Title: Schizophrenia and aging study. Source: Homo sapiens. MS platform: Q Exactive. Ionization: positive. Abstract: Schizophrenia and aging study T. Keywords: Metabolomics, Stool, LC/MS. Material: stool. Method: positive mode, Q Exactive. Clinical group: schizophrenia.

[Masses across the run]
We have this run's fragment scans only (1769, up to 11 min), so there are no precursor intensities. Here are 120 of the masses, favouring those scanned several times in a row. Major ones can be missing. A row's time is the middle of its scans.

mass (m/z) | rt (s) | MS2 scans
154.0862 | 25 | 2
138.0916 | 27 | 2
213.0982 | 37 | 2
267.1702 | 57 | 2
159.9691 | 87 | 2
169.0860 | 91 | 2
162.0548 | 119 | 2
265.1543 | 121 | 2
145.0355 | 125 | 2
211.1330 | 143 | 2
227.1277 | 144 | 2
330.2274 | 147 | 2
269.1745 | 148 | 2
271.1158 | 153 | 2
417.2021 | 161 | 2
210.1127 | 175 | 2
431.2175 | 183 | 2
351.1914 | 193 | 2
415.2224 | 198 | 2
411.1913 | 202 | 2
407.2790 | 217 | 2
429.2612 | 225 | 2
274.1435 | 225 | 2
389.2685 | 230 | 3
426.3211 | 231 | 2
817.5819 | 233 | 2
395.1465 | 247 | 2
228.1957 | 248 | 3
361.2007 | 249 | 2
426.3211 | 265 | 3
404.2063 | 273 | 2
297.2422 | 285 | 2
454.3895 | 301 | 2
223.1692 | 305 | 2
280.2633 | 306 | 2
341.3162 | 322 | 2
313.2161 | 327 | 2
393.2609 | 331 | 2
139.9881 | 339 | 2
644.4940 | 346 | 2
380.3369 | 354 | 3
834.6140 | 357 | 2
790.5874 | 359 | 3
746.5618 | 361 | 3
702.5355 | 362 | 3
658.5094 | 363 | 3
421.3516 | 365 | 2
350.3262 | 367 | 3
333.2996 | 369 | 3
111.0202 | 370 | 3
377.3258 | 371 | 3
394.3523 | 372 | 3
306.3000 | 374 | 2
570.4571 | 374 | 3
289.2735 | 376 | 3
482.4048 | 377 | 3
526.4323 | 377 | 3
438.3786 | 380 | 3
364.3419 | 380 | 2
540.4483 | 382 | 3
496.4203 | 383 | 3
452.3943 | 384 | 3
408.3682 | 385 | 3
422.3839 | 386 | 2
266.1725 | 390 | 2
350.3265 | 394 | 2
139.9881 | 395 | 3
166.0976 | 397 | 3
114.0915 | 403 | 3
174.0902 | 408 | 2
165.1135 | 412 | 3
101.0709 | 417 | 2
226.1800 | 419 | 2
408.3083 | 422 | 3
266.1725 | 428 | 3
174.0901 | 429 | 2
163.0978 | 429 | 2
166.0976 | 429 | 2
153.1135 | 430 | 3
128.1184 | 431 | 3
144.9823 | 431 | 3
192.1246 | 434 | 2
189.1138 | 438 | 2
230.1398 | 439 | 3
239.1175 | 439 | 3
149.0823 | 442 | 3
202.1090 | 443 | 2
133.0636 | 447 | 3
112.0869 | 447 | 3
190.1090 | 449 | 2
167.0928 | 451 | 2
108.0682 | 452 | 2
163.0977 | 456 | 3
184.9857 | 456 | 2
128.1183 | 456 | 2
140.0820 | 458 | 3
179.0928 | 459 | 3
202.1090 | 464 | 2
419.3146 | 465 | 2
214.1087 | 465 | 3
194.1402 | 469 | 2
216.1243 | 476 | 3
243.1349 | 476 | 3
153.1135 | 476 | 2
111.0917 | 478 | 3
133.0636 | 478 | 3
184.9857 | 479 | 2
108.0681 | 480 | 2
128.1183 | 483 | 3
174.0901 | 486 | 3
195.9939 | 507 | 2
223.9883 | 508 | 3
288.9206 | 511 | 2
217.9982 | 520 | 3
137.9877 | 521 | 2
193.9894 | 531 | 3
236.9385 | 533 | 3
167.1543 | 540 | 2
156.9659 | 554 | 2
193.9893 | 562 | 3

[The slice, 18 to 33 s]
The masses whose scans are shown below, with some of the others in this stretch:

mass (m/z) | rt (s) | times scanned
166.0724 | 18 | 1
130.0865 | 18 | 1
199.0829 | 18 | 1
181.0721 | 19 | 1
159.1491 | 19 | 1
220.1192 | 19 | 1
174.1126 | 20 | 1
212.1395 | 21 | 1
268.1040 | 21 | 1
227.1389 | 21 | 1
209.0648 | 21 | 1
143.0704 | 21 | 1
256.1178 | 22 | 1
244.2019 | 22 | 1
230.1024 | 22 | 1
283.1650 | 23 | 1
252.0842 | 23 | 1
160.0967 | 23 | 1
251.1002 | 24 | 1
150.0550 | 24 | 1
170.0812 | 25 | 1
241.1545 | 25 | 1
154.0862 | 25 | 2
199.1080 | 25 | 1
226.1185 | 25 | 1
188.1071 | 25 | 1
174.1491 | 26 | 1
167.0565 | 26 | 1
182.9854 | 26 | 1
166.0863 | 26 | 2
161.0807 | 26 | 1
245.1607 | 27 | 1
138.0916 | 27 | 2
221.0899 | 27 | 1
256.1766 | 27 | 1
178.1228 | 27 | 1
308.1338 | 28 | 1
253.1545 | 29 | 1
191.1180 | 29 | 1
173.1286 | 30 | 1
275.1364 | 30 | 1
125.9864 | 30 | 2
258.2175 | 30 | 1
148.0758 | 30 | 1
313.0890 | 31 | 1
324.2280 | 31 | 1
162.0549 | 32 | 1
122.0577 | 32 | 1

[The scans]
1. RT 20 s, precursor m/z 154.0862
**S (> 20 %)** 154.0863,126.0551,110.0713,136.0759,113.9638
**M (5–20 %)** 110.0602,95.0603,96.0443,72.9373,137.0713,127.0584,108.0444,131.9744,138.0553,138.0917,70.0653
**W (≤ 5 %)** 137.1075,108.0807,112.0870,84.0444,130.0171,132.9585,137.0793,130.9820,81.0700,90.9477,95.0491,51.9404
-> Best ion formula, uncertain: C8H12NO2+.
Peak formulas, by exact mass:
  70.0653 C4H8N+ loss of C4H4O2
  84.0444 C4H6NO+ loss of C4H6O
  96.0443 C5H6NO+ loss of C3H6O
  108.0444 C6H6NO+ loss of C2H6O
  108.0807 C7H10N+ loss of CH2O2
  110.0602 C6H8NO+ loss of C2H4O
  126.0551 C6H8NO2+ loss of C2H4
  136.0759 C8H10NO+ loss of H2O
  138.0553 C7H8NO2+ loss of CH4
  154.0863 C8H12NO2+ precursor

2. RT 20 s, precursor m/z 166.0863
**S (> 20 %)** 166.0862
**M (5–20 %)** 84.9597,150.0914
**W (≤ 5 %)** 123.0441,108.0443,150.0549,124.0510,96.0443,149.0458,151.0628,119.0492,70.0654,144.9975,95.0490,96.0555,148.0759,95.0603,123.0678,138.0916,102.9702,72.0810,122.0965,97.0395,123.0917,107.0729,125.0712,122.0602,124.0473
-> Ion C9H12NO2+, likely [M+H]+ of C9H11NO2; structure open.
Peak formulas, by exact mass:
  70.0654 C4H8N+ loss of C5H4O2
  95.0490 C6H7O+ loss of C3H5NO
  96.0443 C5H6NO+ loss of C4H6O
  107.0729 C7H9N+•
  108.0443 C6H6NO+ loss of C3H6O
  119.0492 C8H7O+ loss of CH5NO
  122.0602 C7H8NO+ loss of C2H4O
  122.0965 C8H12N+ loss of CO2
  123.0441 C7H7O2+ loss of C2H5N
  123.0678 C7H9NO+•
  124.0510 C7H8O2+•
  138.0916 C8H12NO+ loss of CO
  148.0759 C9H10NO+ loss of H2O
  150.0549 C8H8NO2+ loss of CH4
  151.0628 C8H9NO2+•
  166.0862 C9H12NO2+ precursor
Possible structures for C9H11NO2 [M+H]+ (probability):
  4-(Dimethylamino)benzoic acid, CN(C)c1ccc(C(=O)O)cc1 46%
  not listed 54%

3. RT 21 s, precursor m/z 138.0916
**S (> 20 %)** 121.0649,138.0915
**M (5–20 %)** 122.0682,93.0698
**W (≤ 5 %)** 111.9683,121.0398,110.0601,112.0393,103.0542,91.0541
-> Ion formula C8H12NO+; adduct and structure open.
Peak formulas, by exact mass:
  93.0698 C7H9+ loss of CH3NO
  121.0649 C8H9O+ loss of NH3
  138.0915 C8H12NO+ precursor

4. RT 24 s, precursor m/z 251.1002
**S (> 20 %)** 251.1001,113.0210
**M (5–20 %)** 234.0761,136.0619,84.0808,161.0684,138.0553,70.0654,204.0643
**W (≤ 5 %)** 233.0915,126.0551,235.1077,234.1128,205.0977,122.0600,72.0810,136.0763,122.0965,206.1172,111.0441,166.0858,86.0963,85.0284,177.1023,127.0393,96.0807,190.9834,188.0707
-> Ion formula C10H16N2NaO4+; adduct and structure open. Another ion of the same compound would help confirm this.
Peak formulas, by exact mass:
  70.0654 C4H8N+
  72.0810 C4H10N+
  84.0808 C5H10N+
  85.0284 C4H5O2+
  86.0963 C5H12N+
  96.0807 C6H10N+
  111.0441 C6H7O2+
  113.0210 C3H6NaO3+
  122.0600 C7H8NO+
  122.0965 C8H12N+
  126.0551 C6H8NO2+
  127.0393 C6H7O3+
  136.0763 C8H10NO+
  138.0553 C7H8NO2+
  161.0684 C7H10N2NaO+ loss of C3H6O3
  166.0858 C9H12NO2+ loss of CH4NNaO2
  177.1023 C10H13N2O+
  251.1001 C10H16N2NaO4+ precursor

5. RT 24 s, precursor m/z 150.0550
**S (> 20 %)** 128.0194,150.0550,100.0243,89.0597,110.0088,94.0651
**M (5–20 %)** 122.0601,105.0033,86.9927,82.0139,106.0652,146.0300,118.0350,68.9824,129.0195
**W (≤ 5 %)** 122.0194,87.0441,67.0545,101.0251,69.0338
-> Best ion formula, uncertain: C8H8NO2+. Some main peaks are unassigned, so the spectrum may be mixed.

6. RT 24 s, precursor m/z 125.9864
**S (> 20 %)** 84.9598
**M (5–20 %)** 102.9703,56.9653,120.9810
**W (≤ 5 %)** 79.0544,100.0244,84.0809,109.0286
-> Reads as calcium adduct ion (CaC3H4NO2+).

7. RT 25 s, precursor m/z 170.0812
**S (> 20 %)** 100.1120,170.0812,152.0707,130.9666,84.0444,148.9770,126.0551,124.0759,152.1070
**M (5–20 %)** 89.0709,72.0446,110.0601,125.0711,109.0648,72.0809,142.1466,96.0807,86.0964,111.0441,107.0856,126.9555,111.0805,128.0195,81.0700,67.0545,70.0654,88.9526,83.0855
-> Ion formula C8H12NO3+; adduct and structure open.

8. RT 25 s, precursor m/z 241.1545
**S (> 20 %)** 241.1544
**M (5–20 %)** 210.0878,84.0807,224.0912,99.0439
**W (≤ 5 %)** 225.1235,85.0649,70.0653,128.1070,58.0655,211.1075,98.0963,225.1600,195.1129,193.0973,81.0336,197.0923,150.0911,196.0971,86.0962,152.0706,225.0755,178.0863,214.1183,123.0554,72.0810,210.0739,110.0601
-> Best ion formula, uncertain: C12H21N2O3+.
Peak formulas, by exact mass:
  58.0655 C3H8N+
  70.0653 C4H8N+
  72.0810 C4H10N+
  81.0336 C5H5O+
  84.0807 C5H10N+
  85.0649 C5H9O+
  86.0962 C5H12N+
  98.0963 C6H12N+
  99.0439 C5H7O2+
  110.0601 C6H8NO+
  123.0554 C6H7N2O+
  128.1070 C7H14NO+
  150.0911 C9H12NO+ loss of C3H9NO2
  152.0706 C8H10NO2+ loss of C4H11NO
  178.0863 C10H12NO2+
  193.0973 C10H13N2O2+
  195.1129 C10H15N2O2+ loss of C2H6O
  196.0971 C10H14NO3+ loss of C2H7N
  197.0923 C9H13N2O3+ loss of C3H8
  211.1075 C10H15N2O3+ loss of C2H6
  225.1235 C11H17N2O3+ loss of CH4
  241.1544 C12H21N2O3+ precursor

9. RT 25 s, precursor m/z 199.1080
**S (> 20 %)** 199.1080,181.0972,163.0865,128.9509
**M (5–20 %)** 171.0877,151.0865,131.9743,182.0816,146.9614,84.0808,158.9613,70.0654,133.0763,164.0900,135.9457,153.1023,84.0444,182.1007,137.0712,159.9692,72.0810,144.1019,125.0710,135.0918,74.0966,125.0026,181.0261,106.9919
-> Ion C9H15N2O3+, likely [M+H]+ of C9H14N2O3; structure open.
Peak formulas, by exact mass:
  70.0654 C4H8N+
  72.0810 C4H10N+
  74.0966 C4H12N+
  84.0444 C4H6NO+
  84.0808 C5H10N+
  125.0710 C6H9N2O+ loss of C3H6O2
  133.0763 C8H9N2+
  135.0918 C8H11N2+ loss of CH2O2 + H2O
  137.0712 C7H9N2O+ loss of C2H6O2
  144.1019 C7H14NO2+ loss of C2HNO
  151.0865 C8H11N2O+ loss of CH4O2
  153.1023 C8H13N2O+ loss of CH2O2
  163.0865 C9H11N2O+ loss of 2 H2O
  181.0972 C9H13N2O2+ loss of H2O
  182.0816 C9H12NO3+ loss of NH3
  199.1080 C9H15N2O3+ precursor
Possible structures for C9H14N2O3 [M+H]+ (probability):
  2-Methyl-3-(2',3',4'-trihydroxybutyl)pyrazine, Cc1nccnc1CC(O)C(O)CO 8%
  4-(6-methylpyrazin-2-yl)butane-1,2,3-triol, Cc1cncc(CC(O)C(O)CO)n1 4%
  not listed 88%

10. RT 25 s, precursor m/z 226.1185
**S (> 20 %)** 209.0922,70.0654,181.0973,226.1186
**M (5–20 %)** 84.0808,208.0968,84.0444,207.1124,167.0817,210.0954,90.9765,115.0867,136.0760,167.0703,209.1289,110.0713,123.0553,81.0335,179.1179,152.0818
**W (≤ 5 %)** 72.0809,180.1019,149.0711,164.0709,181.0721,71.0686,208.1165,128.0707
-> Ion formula C10H16N3O3+; adduct and structure open. Class: Carboxylic acids and derivatives.
Peak formulas, by exact mass:
  70.0654 C4H8N+
  72.0809 C4H10N+
  81.0335 C5H5O+
  84.0444 C4H6NO+
  84.0808 C5H10N+
  110.0713 C5H8N3+
  115.0867 C5H11N2O+
  123.0553 C6H7N2O+
  136.0760 C8H10NO+ loss of C2H6N2O2
  149.0711 C8H9N2O+ loss of C2H7NO2
  152.0818 C7H10N3O+ loss of C3H6O2
  164.0709 C9H10NO2+ loss of CH6N2O
  167.0703 C9H11O3+ loss of CH5N3
  167.0817 C8H11N2O2+ loss of C2H5NO
  181.0973 C9H13N2O2+ loss of CH3NO
  209.0922 C10H13N2O3+ loss of NH3
  226.1186 C10H16N3O3+ precursor
Possible structures for C10H15N3O3 [M+H]+ (probability):
  NC(=O)CCC1NC(=O)C2CCCN2C1=O (in silico) 10%
  5-oxo-N-(pyrrolidine-2-carbonyl)pyrrolidine-2-carboxamide, O=C1CCC(C(=O)NC(=O)C2CCCN2)N1 5%
  not listed 85%

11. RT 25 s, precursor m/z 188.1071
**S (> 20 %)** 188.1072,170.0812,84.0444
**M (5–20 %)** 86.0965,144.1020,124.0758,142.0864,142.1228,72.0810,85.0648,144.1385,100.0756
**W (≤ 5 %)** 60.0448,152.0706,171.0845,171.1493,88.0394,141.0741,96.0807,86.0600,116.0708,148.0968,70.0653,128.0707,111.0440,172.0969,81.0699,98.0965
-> By mass alone: 96.0807 C6H10N+, 84.0444 C4H6NO+, 81.0699 C6H9+, 70.0653 C4H8N+. Commonly read as 84.0444 (glutamate or glutamine fragment), though other structures fit.

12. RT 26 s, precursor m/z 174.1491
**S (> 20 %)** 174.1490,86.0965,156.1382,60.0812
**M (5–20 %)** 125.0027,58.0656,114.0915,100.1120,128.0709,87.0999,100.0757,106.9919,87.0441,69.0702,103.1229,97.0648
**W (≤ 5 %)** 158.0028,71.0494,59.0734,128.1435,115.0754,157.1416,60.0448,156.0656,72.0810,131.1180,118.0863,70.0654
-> Ion formula C9H20NO2+; adduct and structure open.
Peak formulas, by exact mass:
  58.0656 C3H8N+
  60.0448 C2H6NO+
  60.0812 C3H10N+
  69.0702 C5H9+
  71.0494 C4H7O+
  72.0810 C4H10N+
  86.0965 C5H12N+ loss of C4H8O2
  87.0441 C4H7O2+ loss of C5H13N
  97.0648 C6H9O+
  100.0757 C5H10NO+ loss of C4H10O
  100.1120 C6H14N+ loss of C3H6O2
  114.0915 C6H12NO+ loss of C3H8O
  115.0754 C6H11O2+ loss of C3H9N
  118.0863 C5H12NO2+ loss of C4H8
  128.1435 C8H18N+ loss of CH2O2
  156.1382 C9H18NO+ loss of H2O
  174.1490 C9H20NO2+ precursor

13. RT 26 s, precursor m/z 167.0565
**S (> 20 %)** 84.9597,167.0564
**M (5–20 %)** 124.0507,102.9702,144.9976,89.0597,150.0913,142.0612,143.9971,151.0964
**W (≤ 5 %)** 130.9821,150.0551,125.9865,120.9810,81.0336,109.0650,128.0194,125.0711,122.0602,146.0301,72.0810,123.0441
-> Ion C6H7N4O2+, likely [M+H]+ of C6H6N4O2; structure open.

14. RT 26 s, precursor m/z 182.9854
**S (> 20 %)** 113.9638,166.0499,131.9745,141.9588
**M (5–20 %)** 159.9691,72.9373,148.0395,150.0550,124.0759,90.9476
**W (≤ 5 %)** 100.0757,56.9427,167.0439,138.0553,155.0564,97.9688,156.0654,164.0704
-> Reads as inorganic or metal-containing ion.

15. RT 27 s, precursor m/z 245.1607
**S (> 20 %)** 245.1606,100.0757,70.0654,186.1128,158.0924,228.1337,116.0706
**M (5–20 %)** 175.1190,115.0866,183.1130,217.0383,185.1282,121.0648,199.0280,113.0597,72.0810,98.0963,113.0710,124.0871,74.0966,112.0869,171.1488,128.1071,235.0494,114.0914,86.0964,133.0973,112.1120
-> Ion C10H21N4O3+, likely [M+H]+ of C10H20N4O3; structure open. Class: Carboxylic acids and derivatives.
Peak formulas, by exact mass:
  70.0654 C4H8N+
  72.0810 C4H10N+
  74.0966 C4H12N+
  86.0964 C5H12N+
  98.0963 C6H12N+
  100.0757 C5H10NO+
  112.0869 C5H10N3+
  112.1120 C7H14N+
  113.0597 C6H9O2+
  113.0710 C5H9N2O+
  114.0914 C6H12NO+
  115.0866 C5H11N2O+
  116.0706 C5H10NO2+
  121.0648 C8H9O+
  124.0871 C6H10N3+
  128.1071 C7H14NO+
  133.0973 C5H13N2O2+
  158.0924 C6H12N3O2+ loss of C4H9NO
  171.1488 C9H19N2O+ loss of CH2N2O2
  175.1190 C6H15N4O2+ loss of C4H6O
  183.1130 C9H15N2O2+ loss of CH6N2O
  185.1282 C9H17N2O2+ loss of CH4N2O
  186.1128 C9H16NO3+ loss of CH5N3
  228.1337 C10H18N3O3+ loss of NH3
  245.1606 C10H21N4O3+ precursor
Possible structures for C10H20N4O3 [M+H]+ (probability):
  C4:0 N-Acyl Arginine, CCCC(=O)NC(CCCNC(=N)N)C(=O)O (in silico) 14%
  not listed 86%

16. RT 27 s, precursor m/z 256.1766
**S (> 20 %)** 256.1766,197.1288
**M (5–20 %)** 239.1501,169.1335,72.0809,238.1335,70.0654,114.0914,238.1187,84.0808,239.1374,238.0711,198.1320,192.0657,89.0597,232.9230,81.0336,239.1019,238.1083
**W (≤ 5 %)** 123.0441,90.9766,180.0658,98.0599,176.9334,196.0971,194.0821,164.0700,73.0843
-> Best ion formula, uncertain: C11H22N5O2+. Class: Carboxylic acids and derivatives.
Peak formulas, by exact mass:
  70.0654 C4H8N+
  72.0809 C4H10N+
  81.0336 C5H5O+
  84.0808 C5H10N+
  98.0599 C5H8NO+
  114.0914 C6H12NO+
  123.0441 C7H7O2+
  169.1335 C9H17N2O+ loss of C2H5N3O
  197.1288 C10H17N2O2+ loss of CH5N3
  239.1501 C11H19N4O2+ loss of NH3
  256.1766 C11H22N5O2+ precursor

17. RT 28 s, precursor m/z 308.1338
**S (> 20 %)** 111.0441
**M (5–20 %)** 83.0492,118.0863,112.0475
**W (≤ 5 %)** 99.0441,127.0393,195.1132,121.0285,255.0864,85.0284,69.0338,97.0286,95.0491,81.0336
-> Ion C12H22NO8+, likely [M+NH4]+ of C12H18O8; structure open. Class: Organooxygen compounds.
Peak formulas, by exact mass:
  83.0492 C5H7O+
  99.0441 C5H7O2+
  111.0441 C6H7O2+
  127.0393 C6H7O3+
Possible structures for C12H18O8 [M+NH4]+ (probability):
  OCc1ccc(COC2OC(CO)C(O)C(O)C2O)o1 8%
  OCc1occc1COC1OC(CO)C(O)C(O)C1O 4%
  not listed 88%

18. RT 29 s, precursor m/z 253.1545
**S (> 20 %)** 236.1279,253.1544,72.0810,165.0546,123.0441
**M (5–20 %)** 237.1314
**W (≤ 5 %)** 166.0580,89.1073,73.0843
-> [M+H]+ of C13H20N2O3, probably N-(4-aminobutyl)-3-(3,4-dihydroxyphenyl)propanimidic acid, NCCCCNC(=O)CCc1ccc(O)c(O)c1. Class: Phenols.
Peak formulas, by exact mass:
  72.0810 C4H10N+ (*CCCCN)
  123.0441 C7H7O2+ (*Cc1ccc(O)c(O)c1)
  165.0546 C9H9O3+ (*C(=O)CCc1ccc(O)c(O)c1)
  236.1279 C13H18NO3+ loss of NH3
  253.1544 C13H21N2O3+ precursor
Possible structures for C13H20N2O3 [M+H]+ (probability):
  N-(4-aminobutyl)-3-(3,4-dihydroxyphenyl)propanimidic acid, NCCCCNC(=O)CCc1ccc(O)c(O)c1 77%
  not listed 23%

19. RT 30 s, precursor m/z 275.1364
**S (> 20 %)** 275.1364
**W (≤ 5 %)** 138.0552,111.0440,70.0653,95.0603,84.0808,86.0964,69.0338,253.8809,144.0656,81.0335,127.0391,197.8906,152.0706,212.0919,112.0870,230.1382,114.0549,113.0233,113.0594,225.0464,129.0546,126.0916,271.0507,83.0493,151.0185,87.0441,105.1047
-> Appears at about the same time as scan 18, and together they fit one molecule, C13H20N2O3, as [M+H]+ there and [M+Na]+ here. [M+Na]+ of C13H20N2O3, probably N-(4-aminobutyl)-3-(3,4-dihydroxyphenyl)propanimidic acid, NCCCCNC(=O)CCc1ccc(O)c(O)c1. Class: Phenols. Another ion of the same compound would help confirm this.
Peak formulas, by exact mass:
  69.0338 C4H5O+
  70.0653 C4H8N+
  81.0335 C5H5O+
  83.0493 C5H7O+
  84.0808 C5H10N+
  86.0964 C5H12N+
  87.0441 C4H7O2+
  95.0603 C5H7N2+
  111.0440 C6H7O2+ (*c1ccc(O)c(O)c1)
  113.0233 C5H5O3+
  113.0594 C6H9O2+
  114.0549 C5H8NO2+
  126.0916 C7H12NO+
  127.0391 C6H7O3+
  129.0546 C6H9O3+
  138.0552 C7H8NO2+
  144.0656 C6H10NO3+
  152.0706 C8H10NO2+
  230.1382 C12H19N2NaO+•
  275.1364 C13H20N2NaO3+ precursor

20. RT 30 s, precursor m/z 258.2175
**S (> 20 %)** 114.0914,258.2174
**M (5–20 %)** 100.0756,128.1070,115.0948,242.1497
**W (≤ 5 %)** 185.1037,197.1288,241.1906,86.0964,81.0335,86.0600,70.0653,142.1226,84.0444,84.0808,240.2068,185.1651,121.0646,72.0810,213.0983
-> Ion C13H28N3O2+, likely [M+H]+ of C13H27N3O2; structure open.
Peak formulas, by exact mass:
  86.0964 C5H12N+
  100.0756 C5H10NO+
  114.0914 C6H12NO+
  128.1070 C7H14NO+
  241.1906 C13H25N2O2+ loss of NH3
  258.2174 C13H28N3O2+ precursor
Possible structures for C13H27N3O2 [M+H]+ (probability):
  N-[4-[3-(propanoylamino)propylamino]butyl]propanamide, CCC(=O)NCCCCNCCCNC(=O)CC 26%
  not listed 74%

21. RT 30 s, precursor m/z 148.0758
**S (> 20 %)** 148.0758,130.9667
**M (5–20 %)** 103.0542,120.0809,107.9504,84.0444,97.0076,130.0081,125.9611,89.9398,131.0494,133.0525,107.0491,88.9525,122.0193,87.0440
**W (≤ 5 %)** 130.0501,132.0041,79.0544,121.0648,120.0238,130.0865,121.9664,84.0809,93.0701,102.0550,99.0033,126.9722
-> Ion formula C9H10NO+; adduct and structure open. May be an in-source fragment.

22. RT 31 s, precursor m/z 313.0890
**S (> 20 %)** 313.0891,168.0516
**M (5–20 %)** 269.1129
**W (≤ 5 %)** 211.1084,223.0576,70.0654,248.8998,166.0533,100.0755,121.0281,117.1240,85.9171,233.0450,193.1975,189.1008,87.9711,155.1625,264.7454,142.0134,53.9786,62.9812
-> Elutes with scan 17, and the two masses fit one molecule, C12H18O8, as [M+NH4]+ there and [M+Na]+ here. Without that clue: By mass alone: 142.0134 C5H4NO4+, 121.0281 C7H5O2+, 100.0755 C5H10NO+, 70.0654 C4H8N+.

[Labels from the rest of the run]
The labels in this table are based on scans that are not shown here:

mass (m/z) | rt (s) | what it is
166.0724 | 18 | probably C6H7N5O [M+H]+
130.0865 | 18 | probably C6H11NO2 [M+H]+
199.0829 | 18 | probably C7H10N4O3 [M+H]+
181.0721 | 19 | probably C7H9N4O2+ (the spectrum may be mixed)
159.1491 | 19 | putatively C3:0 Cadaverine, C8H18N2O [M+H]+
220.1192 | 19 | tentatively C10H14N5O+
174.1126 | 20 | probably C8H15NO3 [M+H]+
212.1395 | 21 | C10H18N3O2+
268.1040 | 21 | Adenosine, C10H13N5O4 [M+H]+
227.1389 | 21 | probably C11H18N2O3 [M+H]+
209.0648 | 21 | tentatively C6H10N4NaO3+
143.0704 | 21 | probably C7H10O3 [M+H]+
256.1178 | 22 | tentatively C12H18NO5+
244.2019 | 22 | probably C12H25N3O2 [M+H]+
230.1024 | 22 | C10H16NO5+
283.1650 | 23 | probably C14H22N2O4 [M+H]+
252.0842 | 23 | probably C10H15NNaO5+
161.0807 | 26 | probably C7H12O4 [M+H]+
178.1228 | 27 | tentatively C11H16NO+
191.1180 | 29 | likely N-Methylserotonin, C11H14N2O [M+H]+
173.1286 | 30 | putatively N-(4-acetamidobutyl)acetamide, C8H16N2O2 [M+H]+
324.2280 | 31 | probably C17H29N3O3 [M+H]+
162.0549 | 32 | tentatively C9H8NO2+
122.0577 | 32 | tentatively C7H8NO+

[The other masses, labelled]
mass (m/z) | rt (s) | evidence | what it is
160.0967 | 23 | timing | probably [M+NH4]+ of the molecule that gives 143.0704 (C7H10O3)
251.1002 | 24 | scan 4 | probably C10H16N2NaO4+
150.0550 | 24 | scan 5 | tentatively C8H8NO2+ (the spectrum may be mixed)
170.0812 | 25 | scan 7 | probably C8H12NO3+
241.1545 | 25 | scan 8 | tentatively C12H21N2O3+
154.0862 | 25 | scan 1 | tentatively C8H12NO2+
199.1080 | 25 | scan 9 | probably C9H14N2O3 [M+H]+
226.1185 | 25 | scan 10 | C10H16N3O3+
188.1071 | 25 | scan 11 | unknown
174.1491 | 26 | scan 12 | C9H20NO2+
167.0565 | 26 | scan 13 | probably C6H6N4O2 [M+H]+
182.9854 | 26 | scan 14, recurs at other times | probably an inorganic or metal-containing ion (perhaps background, or a peak's tail)
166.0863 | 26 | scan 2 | probably C9H11NO2 [M+H]+
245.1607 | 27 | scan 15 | probably C10H20N4O3 [M+H]+
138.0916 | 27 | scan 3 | C8H12NO+
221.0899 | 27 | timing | probably [M+Na]+ of the molecule that gives 199.1080 (C9H14N2O3)
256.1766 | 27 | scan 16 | tentatively C11H22N5O2+
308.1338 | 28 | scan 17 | probably C12H18O8 [M+NH4]+
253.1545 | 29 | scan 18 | likely N-(4-aminobutyl)-3-(3,4-dihydroxyphenyl)propanimidic acid, C13H20N2O3 [M+H]+
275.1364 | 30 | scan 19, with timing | probably [M+Na]+ of the molecule that gives 253.1545 (C13H20N2O3)
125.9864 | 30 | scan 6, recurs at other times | probably a calcium adduct ion (perhaps background, or a peak's tail)
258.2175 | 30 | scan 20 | probably C13H27N3O2 [M+H]+
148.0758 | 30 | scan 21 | probably C9H10NO+
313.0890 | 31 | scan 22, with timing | probably [M+Na]+ of the molecule that gives 308.1338 (C12H18O8)

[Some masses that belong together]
- At 21 s, 2 masses probably come from one molecule, C7H10O3: 143.0704 [M+H]+ and 160.0967 [M+NH4]+.
- At 25 s, 2 masses probably come from one molecule, C9H14N2O3: 199.1080 [M+H]+ and 221.0899 [M+Na]+.
- At 28 s, 2 masses probably come from one molecule, C12H18O8: 308.1338 [M+NH4]+ and 313.0890 [M+Na]+.
- At 29 s, 2 masses probably come from one molecule, likely N-(4-aminobutyl)-3-(3,4-dihydroxyphenyl)propanimidic acid (C13H20N2O3): 253.1545 [M+H]+ and 275.1364 [M+Na]+.